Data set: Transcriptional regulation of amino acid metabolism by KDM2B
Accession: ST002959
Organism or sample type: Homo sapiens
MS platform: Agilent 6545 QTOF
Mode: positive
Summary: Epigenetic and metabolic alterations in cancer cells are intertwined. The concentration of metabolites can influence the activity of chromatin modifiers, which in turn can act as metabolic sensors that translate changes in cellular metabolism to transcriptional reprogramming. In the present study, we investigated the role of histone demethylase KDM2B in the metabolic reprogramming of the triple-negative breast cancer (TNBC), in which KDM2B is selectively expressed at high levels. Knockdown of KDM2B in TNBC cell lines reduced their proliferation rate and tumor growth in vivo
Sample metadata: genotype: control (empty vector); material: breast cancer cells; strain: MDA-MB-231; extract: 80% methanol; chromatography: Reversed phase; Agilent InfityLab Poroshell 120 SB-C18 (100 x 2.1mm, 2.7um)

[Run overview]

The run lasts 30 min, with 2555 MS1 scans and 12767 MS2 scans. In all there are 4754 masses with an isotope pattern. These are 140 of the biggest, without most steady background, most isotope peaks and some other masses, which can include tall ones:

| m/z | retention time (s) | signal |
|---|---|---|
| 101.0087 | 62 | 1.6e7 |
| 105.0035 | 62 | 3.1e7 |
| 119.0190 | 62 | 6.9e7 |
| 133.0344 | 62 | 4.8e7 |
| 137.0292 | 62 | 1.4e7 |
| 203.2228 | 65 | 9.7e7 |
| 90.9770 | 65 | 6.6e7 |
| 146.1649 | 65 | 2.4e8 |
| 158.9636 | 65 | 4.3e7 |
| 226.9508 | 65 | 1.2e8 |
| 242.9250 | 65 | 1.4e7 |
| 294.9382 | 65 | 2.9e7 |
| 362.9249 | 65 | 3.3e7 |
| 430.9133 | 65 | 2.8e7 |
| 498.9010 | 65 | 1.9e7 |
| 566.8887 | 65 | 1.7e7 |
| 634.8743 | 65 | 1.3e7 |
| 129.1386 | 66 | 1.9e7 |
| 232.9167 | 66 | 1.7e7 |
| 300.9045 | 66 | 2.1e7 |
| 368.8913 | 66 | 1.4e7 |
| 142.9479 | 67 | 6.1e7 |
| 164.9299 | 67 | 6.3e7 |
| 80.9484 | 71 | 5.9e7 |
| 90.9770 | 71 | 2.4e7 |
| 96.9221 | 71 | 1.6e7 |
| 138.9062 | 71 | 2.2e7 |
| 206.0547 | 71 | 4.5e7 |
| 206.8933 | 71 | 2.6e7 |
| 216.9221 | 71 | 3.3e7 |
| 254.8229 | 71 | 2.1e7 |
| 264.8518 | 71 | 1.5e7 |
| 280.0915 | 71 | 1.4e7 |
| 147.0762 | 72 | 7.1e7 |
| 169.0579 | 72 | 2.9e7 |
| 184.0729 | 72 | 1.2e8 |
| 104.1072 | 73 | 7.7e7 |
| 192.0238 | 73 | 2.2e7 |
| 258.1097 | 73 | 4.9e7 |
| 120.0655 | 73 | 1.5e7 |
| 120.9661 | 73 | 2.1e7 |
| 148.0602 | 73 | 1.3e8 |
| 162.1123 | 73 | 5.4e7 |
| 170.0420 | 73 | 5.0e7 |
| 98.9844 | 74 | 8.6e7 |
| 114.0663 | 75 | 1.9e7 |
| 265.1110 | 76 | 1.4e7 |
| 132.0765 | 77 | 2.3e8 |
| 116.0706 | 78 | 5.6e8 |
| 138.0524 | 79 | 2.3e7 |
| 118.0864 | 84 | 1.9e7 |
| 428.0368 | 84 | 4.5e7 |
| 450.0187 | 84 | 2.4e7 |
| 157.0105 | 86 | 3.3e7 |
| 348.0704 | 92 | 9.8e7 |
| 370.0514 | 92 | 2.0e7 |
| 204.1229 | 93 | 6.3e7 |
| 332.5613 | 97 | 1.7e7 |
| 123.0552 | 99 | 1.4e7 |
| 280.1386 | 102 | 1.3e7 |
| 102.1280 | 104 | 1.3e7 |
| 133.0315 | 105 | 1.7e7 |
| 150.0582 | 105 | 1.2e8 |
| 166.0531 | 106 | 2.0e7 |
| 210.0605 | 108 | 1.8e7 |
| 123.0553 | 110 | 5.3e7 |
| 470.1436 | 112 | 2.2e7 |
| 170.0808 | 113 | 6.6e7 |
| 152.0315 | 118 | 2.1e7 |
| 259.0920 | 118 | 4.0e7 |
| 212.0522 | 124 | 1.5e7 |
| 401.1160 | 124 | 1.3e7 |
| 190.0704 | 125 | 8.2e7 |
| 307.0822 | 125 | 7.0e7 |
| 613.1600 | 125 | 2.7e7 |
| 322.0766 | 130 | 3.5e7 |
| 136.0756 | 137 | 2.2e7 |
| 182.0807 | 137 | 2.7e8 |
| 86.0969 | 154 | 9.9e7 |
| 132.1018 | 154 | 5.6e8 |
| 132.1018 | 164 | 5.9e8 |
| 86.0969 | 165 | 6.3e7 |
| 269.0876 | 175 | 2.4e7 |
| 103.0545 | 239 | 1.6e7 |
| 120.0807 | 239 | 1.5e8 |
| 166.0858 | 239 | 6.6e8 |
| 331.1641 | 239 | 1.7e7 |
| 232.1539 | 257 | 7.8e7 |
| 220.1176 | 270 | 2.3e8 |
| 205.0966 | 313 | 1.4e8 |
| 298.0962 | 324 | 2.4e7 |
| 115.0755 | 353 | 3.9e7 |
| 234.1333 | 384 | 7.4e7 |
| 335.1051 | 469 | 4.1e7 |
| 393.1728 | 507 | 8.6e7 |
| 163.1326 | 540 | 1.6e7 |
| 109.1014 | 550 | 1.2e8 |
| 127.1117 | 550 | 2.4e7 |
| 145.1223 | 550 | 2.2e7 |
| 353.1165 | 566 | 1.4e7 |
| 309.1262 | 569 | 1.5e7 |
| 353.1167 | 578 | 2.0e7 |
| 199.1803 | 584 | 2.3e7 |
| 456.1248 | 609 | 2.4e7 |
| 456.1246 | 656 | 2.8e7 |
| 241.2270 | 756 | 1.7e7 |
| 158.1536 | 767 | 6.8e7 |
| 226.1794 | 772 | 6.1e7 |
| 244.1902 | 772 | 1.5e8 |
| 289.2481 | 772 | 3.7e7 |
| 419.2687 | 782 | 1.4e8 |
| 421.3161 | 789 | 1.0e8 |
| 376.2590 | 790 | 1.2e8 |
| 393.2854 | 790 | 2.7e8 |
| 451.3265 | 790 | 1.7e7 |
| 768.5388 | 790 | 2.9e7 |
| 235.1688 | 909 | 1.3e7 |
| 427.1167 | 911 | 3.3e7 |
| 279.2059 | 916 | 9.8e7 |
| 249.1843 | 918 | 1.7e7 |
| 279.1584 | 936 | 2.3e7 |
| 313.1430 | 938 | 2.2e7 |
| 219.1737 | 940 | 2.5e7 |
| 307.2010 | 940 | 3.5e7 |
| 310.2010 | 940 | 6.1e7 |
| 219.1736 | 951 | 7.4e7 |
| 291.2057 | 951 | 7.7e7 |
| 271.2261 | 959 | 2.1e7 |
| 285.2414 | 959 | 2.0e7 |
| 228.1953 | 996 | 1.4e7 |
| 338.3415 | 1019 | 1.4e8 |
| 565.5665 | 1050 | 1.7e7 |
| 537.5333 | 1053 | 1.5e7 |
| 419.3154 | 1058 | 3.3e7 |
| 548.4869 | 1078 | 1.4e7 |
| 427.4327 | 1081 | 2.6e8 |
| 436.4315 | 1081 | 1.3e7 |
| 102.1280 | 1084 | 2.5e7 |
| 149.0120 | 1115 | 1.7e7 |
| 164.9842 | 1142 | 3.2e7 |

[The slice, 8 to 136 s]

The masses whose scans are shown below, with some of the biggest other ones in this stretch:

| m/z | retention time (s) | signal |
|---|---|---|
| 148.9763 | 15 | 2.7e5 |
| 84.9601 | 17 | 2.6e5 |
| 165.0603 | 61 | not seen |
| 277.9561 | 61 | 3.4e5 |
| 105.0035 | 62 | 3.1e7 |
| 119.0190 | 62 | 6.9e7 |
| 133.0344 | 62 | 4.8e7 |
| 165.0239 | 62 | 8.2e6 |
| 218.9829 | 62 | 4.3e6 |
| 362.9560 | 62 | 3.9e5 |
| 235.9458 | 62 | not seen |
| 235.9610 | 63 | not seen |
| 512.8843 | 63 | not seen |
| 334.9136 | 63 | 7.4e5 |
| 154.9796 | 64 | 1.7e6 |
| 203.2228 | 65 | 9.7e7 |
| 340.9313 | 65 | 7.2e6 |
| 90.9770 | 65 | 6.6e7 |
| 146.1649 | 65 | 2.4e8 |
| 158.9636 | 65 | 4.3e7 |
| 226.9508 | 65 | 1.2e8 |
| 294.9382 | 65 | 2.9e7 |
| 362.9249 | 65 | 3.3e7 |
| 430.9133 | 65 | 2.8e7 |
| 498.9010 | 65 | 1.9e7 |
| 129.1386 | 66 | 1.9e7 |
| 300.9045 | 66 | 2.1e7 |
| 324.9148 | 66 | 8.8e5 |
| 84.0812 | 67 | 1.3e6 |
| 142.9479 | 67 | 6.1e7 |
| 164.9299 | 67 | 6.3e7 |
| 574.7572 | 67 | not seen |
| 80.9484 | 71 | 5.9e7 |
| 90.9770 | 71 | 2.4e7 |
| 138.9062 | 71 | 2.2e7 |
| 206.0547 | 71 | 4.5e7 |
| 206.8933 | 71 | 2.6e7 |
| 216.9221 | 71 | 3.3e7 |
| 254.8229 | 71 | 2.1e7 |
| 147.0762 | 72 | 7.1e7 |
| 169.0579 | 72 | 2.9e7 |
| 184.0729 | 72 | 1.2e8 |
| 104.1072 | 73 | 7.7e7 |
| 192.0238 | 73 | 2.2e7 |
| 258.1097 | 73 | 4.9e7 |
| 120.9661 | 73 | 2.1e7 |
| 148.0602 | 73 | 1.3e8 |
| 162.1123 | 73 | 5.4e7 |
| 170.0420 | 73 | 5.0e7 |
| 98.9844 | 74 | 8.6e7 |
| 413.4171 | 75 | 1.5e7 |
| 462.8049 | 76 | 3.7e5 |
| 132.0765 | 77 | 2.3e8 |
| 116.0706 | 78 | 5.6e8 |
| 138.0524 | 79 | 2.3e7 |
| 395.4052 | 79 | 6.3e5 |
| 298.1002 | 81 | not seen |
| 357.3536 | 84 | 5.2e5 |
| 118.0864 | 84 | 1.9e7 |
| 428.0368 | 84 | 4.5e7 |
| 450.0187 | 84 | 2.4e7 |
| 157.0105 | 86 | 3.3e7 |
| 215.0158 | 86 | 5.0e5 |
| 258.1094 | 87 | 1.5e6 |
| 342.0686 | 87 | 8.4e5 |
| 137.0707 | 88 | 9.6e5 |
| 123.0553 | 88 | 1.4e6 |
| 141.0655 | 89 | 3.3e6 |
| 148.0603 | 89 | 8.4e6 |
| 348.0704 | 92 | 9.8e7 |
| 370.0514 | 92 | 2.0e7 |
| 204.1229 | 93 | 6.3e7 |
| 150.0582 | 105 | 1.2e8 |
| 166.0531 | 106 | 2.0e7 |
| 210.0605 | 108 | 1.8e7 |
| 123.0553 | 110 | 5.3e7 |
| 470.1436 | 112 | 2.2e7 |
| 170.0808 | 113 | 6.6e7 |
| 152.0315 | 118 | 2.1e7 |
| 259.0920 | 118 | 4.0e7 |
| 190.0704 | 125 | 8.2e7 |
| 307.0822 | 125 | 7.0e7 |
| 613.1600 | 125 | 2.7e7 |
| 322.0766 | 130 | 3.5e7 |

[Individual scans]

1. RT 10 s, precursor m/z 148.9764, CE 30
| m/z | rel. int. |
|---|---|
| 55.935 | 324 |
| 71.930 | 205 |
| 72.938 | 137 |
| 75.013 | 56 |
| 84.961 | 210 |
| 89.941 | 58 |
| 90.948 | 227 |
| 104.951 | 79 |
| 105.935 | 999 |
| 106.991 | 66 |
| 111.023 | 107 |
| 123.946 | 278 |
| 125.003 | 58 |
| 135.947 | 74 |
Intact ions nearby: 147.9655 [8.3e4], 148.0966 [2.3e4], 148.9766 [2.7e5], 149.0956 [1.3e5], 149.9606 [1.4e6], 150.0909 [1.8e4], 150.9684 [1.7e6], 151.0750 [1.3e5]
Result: Likely inorganic or metal-containing ion.

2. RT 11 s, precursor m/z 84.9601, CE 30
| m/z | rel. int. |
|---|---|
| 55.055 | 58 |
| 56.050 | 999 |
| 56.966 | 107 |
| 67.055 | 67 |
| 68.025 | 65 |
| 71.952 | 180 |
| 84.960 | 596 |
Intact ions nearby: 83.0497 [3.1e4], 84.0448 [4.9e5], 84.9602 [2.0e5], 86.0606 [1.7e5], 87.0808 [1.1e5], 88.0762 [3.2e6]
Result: Neutral losses: CO to 56.966. Formula: undetermined. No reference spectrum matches.

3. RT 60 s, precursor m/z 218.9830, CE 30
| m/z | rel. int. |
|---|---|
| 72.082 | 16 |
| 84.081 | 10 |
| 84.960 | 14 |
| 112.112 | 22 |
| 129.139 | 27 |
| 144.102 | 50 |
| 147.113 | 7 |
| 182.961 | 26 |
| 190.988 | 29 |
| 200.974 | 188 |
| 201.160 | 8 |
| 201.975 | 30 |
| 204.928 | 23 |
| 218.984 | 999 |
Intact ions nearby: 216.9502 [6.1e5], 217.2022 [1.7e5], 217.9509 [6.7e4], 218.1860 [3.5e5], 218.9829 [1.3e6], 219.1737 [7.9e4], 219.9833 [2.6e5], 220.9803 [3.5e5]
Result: Neutral losses: H2O to 200.974. Ion formula probably C7H4N2NaO3S+. This spectrum alone may not be enough to confirm it.

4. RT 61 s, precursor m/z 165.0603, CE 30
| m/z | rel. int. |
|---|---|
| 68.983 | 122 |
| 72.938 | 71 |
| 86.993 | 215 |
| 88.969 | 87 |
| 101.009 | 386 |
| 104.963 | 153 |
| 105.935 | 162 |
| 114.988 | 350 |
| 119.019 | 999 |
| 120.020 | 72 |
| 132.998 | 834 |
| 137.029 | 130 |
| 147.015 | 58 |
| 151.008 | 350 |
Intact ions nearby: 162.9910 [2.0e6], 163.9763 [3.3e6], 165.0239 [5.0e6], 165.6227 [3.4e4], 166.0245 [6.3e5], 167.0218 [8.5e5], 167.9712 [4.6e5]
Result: Neutral losses: C2H4 to 137.029, C2H6O to 119.019. Formula: undetermined. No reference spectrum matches.

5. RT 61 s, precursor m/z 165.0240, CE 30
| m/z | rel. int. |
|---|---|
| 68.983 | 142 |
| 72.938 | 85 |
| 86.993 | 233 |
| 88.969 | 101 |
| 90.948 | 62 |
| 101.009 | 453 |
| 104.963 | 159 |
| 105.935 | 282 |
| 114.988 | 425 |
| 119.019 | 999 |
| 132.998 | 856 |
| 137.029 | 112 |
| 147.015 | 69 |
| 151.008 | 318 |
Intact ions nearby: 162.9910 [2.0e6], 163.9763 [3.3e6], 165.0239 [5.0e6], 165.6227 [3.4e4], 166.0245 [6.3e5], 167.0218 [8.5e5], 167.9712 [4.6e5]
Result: Likely magnesium adduct ion: MgC3H9O6+.

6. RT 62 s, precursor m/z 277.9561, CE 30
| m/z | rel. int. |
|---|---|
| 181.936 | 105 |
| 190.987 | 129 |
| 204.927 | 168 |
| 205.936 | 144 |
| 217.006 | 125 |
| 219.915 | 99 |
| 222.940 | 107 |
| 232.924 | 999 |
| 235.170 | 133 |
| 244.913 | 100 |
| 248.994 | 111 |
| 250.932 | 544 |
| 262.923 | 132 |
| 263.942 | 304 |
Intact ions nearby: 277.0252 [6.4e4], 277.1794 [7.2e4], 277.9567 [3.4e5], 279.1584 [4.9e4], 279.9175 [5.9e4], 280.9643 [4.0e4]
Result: Likely inorganic or metal-containing ion.

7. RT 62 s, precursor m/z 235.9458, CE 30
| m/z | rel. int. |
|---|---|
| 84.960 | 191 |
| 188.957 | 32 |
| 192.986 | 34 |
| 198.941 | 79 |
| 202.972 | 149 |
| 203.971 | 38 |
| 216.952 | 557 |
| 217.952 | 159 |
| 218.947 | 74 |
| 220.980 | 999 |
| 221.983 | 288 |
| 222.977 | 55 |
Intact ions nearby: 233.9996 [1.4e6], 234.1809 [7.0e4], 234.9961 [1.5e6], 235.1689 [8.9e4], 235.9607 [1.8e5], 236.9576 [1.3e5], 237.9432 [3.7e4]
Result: Likely inorganic or metal-containing ion.

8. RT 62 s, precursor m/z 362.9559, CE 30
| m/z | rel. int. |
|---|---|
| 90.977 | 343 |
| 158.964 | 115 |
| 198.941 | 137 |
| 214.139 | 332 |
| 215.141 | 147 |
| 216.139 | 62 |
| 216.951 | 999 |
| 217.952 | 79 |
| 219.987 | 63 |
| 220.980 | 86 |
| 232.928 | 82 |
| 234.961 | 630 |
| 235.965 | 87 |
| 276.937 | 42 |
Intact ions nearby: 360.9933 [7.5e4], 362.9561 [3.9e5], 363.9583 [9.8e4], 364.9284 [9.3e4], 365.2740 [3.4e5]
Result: Likely inorganic or metal-containing ion.

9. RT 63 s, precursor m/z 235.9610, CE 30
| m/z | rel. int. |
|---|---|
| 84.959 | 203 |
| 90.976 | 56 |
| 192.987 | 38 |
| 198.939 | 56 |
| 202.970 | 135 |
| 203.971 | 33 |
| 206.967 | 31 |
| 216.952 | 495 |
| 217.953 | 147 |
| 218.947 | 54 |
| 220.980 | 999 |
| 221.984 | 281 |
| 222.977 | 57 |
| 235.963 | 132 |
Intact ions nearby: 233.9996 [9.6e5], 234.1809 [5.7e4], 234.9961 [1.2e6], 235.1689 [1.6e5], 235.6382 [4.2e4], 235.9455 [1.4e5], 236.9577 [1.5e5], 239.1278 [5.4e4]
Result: Likely inorganic or metal-containing ion.

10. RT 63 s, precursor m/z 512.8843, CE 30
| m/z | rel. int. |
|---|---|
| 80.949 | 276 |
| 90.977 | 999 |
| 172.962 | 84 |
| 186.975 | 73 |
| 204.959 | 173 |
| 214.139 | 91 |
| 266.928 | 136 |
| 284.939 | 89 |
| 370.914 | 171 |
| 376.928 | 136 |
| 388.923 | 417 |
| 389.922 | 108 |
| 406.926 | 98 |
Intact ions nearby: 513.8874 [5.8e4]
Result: Likely inorganic or metal-containing ion.

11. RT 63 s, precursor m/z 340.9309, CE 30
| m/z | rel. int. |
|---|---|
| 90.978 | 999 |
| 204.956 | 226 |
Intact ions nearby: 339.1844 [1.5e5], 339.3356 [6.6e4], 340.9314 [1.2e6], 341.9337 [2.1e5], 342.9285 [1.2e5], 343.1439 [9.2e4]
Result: Likely inorganic or metal-containing ion.

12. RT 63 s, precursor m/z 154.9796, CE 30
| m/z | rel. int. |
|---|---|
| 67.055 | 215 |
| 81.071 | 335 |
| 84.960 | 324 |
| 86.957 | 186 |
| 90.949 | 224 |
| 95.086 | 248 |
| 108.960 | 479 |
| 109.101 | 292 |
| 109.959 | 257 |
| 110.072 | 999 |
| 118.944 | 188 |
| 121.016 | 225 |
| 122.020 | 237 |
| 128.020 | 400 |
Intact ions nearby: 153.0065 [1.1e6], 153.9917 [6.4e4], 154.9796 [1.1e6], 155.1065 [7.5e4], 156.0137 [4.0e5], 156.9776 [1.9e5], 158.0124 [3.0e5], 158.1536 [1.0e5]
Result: Neutral losses: CH3NO to 109.959. Formula: undetermined. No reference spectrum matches.

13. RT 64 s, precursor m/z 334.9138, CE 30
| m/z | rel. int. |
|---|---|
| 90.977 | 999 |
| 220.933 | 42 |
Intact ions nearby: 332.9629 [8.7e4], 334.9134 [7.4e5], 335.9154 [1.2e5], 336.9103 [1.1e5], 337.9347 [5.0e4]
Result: Likely inorganic or metal-containing ion.

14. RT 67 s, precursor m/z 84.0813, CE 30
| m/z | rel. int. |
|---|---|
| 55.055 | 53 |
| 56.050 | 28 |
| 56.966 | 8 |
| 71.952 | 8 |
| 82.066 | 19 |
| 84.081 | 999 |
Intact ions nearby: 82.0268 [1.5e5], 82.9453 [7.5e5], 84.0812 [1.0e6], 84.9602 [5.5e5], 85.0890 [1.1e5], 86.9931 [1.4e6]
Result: Neutral losses: C2H4 to 56.050. Small ions: 82.066 C5H8N+. Formula: undetermined. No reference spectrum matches.

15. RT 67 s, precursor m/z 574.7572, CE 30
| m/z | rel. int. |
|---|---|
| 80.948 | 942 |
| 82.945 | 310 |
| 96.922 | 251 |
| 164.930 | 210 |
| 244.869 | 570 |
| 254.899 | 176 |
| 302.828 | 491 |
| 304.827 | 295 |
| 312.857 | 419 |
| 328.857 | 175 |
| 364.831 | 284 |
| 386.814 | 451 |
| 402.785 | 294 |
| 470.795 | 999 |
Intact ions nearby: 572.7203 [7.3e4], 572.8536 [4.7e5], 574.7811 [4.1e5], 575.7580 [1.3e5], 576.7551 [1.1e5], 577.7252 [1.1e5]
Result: Likely inorganic or metal-containing ion.

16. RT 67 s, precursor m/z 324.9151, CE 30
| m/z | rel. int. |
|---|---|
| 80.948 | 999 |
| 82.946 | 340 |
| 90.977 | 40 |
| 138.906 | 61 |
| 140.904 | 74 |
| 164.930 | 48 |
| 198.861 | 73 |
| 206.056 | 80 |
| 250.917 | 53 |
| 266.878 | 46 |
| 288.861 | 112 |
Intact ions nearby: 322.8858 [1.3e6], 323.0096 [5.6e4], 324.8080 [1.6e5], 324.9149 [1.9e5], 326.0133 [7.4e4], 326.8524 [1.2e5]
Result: Likely inorganic or metal-containing ion.

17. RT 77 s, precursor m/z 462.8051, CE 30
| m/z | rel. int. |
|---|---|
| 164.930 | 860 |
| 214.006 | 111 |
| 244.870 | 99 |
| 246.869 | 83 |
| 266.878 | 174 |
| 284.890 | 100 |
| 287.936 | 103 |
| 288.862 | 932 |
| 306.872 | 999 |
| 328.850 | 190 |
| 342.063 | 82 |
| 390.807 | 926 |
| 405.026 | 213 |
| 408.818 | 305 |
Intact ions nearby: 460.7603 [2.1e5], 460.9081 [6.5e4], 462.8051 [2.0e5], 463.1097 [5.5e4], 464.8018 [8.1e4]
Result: Likely inorganic or metal-containing ion.

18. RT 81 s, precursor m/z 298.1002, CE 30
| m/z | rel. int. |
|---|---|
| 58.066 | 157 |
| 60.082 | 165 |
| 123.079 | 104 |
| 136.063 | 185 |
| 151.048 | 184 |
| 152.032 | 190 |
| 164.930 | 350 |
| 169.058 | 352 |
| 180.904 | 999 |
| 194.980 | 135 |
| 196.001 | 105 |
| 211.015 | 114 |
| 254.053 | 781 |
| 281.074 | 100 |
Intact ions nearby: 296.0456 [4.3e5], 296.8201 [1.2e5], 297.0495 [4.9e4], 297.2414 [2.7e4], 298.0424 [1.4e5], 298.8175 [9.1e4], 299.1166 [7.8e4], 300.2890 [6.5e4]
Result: Neutral losses: C5H7NO3 to 169.058. Ion C10H17N3NaO6+, likely [M+Na]+ of C10H17N3O6; structure open. Likely class: Carboxylic acids and derivatives. Another ion of the same compound would help confirm this.

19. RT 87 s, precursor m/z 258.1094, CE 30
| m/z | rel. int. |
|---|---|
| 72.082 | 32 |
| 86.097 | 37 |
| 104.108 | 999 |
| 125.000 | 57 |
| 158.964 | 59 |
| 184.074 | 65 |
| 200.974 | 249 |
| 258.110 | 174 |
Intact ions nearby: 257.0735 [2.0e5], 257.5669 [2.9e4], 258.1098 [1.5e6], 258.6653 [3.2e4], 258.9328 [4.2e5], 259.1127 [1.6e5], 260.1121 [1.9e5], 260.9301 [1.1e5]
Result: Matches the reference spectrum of Glycero-3-phosphocholine. Formula C8H20NO6P, ion [M+H]+, structure C[N+](C)(C)CCOP(=O)([O-])OCC(O)CO. Compound class: Lipids and lipid-like molecules > Glycerophospholipids.

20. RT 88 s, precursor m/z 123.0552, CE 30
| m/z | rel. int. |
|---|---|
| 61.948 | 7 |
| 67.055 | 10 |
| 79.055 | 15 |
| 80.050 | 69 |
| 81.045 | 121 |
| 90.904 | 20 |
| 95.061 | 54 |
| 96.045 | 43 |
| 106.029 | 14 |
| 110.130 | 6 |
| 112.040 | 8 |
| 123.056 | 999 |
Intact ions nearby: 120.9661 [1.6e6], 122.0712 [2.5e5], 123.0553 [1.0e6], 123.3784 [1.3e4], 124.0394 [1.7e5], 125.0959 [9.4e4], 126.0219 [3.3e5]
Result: Composition C6H7N2O+; not identified further.

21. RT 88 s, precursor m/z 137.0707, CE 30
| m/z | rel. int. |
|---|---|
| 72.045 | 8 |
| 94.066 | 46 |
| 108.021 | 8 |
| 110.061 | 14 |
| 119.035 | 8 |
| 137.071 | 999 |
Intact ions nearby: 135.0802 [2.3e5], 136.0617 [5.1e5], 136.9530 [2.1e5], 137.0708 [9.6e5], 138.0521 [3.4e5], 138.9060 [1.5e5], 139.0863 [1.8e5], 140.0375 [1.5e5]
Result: Composition C7H9N2O+; not identified further.

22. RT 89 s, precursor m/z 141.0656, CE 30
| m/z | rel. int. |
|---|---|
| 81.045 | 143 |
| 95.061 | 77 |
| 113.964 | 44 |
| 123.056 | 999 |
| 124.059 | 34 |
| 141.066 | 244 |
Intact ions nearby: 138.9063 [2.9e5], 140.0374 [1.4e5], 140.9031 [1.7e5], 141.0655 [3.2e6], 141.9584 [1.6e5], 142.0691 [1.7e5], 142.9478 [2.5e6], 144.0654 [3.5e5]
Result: Neutral losses: H2O to 123.056, C2H4O2 to 81.045. [M+H]+ of C6H8N2O2; best candidate, uncertain: imidazole propionate, O=C(O)CCc1c[nH]cn1. Likely class: Azoles.
Candidates for C6H8N2O2 [M+H]+, with the chance of each:
imidazole propionate, O=C(O)CCc1c[nH]cn1 0.53
2-(1,2-dihydropyrazin-2-yl)acetic acid, O=C(O)CC1C=NC=CN1 0.05
something else 0.42

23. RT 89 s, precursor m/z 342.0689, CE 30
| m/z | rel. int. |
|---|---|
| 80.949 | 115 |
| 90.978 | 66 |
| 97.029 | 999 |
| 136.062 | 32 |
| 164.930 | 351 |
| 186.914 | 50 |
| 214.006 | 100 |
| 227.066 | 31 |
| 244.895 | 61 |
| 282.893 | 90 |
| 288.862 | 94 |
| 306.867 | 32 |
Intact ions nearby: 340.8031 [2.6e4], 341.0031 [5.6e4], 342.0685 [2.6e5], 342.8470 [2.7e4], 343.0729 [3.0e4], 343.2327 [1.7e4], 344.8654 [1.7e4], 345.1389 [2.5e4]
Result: Likely inorganic or metal-containing ion.

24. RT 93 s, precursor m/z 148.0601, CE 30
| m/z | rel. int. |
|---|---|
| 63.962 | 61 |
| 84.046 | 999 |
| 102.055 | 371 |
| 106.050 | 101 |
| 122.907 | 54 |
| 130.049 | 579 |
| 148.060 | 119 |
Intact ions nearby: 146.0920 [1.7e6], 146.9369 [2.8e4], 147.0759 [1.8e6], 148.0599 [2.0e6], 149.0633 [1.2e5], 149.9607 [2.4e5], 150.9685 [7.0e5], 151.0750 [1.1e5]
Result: Neutral losses: H2O to 130.049, C2H2O to 106.050, CH2O2 to 102.055, CH2O2 + H2O to 84.046. Likely glutamic acid, NC(CCC(=O)O)C(=O)O (C5H9NO4, [M+H]+). Likely class: Carboxylic acids and derivatives.
Candidates for C5H9NO4 [M+H]+, with the chance of each:
glutamic acid, NC(CCC(=O)O)C(=O)O 0.79
something else 0.21

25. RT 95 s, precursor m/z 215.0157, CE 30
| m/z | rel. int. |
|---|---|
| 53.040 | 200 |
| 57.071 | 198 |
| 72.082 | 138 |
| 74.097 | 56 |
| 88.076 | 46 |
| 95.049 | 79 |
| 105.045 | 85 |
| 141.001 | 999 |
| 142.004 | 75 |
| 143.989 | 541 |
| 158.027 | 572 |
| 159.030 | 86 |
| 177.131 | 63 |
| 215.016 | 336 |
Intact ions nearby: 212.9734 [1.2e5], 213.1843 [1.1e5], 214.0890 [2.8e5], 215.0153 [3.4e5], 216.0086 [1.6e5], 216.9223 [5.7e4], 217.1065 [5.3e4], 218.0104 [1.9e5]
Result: Ion formula probably C6H8NaO7+.

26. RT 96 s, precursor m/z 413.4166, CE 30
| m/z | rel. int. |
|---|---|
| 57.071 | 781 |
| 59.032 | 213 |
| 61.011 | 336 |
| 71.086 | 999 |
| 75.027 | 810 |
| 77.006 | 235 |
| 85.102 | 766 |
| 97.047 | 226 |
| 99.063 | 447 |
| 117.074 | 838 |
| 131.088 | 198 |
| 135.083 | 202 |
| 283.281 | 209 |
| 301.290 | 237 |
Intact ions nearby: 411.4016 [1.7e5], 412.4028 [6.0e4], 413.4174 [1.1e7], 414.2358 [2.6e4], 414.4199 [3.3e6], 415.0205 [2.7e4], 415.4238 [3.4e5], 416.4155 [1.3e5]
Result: Small ions: 85.102 C6H13+. Formula: undetermined. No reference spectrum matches.

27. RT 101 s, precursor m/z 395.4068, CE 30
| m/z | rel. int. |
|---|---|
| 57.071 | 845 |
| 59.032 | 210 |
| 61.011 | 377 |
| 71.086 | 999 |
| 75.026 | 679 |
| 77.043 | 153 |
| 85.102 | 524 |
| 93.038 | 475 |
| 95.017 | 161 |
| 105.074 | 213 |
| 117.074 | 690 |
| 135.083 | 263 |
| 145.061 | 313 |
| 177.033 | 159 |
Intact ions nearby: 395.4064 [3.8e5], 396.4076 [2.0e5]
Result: Small ions: 145.061 C5H9N2O3+, 85.102 C6H13+. Formula: undetermined. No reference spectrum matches.

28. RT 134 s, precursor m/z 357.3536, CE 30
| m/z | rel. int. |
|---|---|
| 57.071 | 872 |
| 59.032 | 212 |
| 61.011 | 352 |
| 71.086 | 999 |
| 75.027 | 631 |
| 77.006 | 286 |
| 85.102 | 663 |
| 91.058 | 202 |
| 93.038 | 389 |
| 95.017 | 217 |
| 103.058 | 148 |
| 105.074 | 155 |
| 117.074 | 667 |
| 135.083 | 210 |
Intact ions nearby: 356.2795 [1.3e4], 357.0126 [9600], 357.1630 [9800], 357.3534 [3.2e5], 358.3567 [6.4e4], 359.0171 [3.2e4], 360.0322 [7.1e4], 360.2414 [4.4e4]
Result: Small ions: 85.102 C6H13+, 71.086 C5H11+. Formula: undetermined. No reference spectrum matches.

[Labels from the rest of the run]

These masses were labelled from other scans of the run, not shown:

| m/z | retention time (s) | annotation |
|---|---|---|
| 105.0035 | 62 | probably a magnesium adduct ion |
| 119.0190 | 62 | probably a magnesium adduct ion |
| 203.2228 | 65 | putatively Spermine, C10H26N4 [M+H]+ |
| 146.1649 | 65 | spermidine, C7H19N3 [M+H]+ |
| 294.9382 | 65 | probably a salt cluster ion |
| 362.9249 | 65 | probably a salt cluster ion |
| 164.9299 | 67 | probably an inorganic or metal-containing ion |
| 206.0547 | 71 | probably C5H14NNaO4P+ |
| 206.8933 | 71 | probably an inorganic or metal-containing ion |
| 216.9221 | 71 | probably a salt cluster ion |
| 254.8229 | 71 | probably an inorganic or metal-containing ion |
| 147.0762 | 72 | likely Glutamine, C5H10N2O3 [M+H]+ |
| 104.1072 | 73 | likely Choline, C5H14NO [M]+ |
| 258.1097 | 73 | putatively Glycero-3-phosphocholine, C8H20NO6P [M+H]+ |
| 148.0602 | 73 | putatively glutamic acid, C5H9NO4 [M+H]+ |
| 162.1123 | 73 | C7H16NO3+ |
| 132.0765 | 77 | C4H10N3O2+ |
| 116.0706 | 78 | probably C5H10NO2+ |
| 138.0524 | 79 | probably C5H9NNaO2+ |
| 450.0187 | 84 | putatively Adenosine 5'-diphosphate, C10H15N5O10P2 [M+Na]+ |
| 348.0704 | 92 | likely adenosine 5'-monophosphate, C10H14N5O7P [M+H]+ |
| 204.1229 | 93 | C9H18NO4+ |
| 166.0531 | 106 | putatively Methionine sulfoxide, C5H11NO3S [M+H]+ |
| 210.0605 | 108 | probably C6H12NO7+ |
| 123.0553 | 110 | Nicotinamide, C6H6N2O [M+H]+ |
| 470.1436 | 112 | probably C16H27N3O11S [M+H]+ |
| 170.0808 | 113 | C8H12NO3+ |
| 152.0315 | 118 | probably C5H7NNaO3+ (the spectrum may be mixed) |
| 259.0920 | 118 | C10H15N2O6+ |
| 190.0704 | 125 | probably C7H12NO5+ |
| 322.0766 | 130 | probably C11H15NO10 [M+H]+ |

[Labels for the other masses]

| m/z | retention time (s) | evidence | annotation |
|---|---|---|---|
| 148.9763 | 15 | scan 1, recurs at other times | probably an inorganic or metal-containing ion (perhaps background, or a peak's tail) |
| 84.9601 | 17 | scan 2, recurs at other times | unlabelled (perhaps background, or a peak's tail) |
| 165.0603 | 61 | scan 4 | unlabelled |
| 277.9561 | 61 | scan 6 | probably an inorganic or metal-containing ion |
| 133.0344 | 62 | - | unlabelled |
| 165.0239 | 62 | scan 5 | probably a magnesium adduct ion |
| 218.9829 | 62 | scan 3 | tentatively C7H4N2NaO3S+ |
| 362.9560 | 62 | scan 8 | probably an inorganic or metal-containing ion |
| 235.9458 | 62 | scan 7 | probably an inorganic or metal-containing ion (not in the survey scan, so doubtful) |
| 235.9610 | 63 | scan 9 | probably an inorganic or metal-containing ion (not in the survey scan, so doubtful) |
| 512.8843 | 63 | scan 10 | probably an inorganic or metal-containing ion (not in the survey scan, so doubtful) |
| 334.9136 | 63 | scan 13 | probably an inorganic or metal-containing ion |
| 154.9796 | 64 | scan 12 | unlabelled |
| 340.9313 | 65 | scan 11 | probably an inorganic or metal-containing ion |
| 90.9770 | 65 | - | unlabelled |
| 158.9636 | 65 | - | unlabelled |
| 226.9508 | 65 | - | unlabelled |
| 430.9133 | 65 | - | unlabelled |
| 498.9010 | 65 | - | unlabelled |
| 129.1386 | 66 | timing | probably [M+H-NH3]+ of the molecule that gives 146.1649 (spermidine) |
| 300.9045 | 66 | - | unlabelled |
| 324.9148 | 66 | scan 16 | probably an inorganic or metal-containing ion |
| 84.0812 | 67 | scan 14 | unlabelled |
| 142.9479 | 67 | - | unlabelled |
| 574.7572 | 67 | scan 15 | probably an inorganic or metal-containing ion (not in the survey scan, so doubtful) |
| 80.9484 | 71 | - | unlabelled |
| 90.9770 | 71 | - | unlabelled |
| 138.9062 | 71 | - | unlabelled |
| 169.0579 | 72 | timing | probably [M+Na]+ of the molecule that gives 147.0762 (likely Glutamine) |
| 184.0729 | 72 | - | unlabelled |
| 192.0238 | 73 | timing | probably [M+2Na-H]+ of the molecule that gives 148.0602 (putatively glutamic acid) |
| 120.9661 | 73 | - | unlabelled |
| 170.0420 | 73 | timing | probably [M+Na]+ of the molecule that gives 148.0602 (putatively glutamic acid) |
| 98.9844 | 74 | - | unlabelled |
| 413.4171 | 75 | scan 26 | unlabelled |
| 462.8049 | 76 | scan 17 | probably an inorganic or metal-containing ion |
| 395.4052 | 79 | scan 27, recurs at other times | unlabelled (perhaps background, or a peak's tail) |
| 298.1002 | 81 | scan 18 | probably C10H17N3O6 [M+Na]+ (not in the survey scan, so doubtful) |
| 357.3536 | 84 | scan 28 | unlabelled |
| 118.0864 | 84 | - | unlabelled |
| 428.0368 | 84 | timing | probably [M+H]+ of the molecule that gives 450.0187 (putatively Adenosine 5'-diphosphate) |
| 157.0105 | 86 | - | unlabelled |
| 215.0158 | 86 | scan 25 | tentatively C6H8NaO7+ |
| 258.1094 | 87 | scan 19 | putatively Glycero-3-phosphocholine, C8H20NO6P [M+H]+ |
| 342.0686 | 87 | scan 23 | probably an inorganic or metal-containing ion |
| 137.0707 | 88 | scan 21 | C7H9N2O+ |
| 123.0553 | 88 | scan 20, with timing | probably [M+H-H2O]+ of the molecule that gives 141.0655 (tentatively imidazole propionate) |
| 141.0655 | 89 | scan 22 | tentatively imidazole propionate, C6H8N2O2 [M+H]+ |
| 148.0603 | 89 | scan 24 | likely glutamic acid, C5H9NO4 [M+H]+ |
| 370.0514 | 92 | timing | probably [M+Na]+ of the molecule that gives 348.0704 (likely adenosine 5'-monophosphate) |
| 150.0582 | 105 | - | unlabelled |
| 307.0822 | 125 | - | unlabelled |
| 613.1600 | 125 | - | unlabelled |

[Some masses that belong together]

- At 65 s, 2 masses probably come from one molecule, spermidine (C7H19N3): 146.1649 [M+H]+ and 129.1386 [M+H-NH3]+.
- At 72 s, 2 masses probably come from one molecule, likely Glutamine (C5H10N2O3): 147.0762 [M+H]+ and 169.0579 [M+Na]+.
- At 73 s, 3 masses probably come from one molecule, putatively glutamic acid (C5H9NO4): 148.0602 [M+H]+, 170.0420 [M+Na]+ and 192.0238 [M+2Na-H]+.
- At 84 s, 2 masses probably come from one molecule, putatively Adenosine 5'-diphosphate (C10H15N5O10P2): 450.0187 [M+Na]+ and 428.0368 [M+H]+.
- At 89 s, 2 masses probably come from one molecule, tentatively imidazole propionate (C6H8N2O2): 141.0655 [M+H]+ and 123.0553 [M+H-H2O]+.
- At 92 s, 2 masses probably come from one molecule, likely adenosine 5'-monophosphate (C10H14N5O7P): 348.0704 [M+H]+ and 370.0514 [M+Na]+.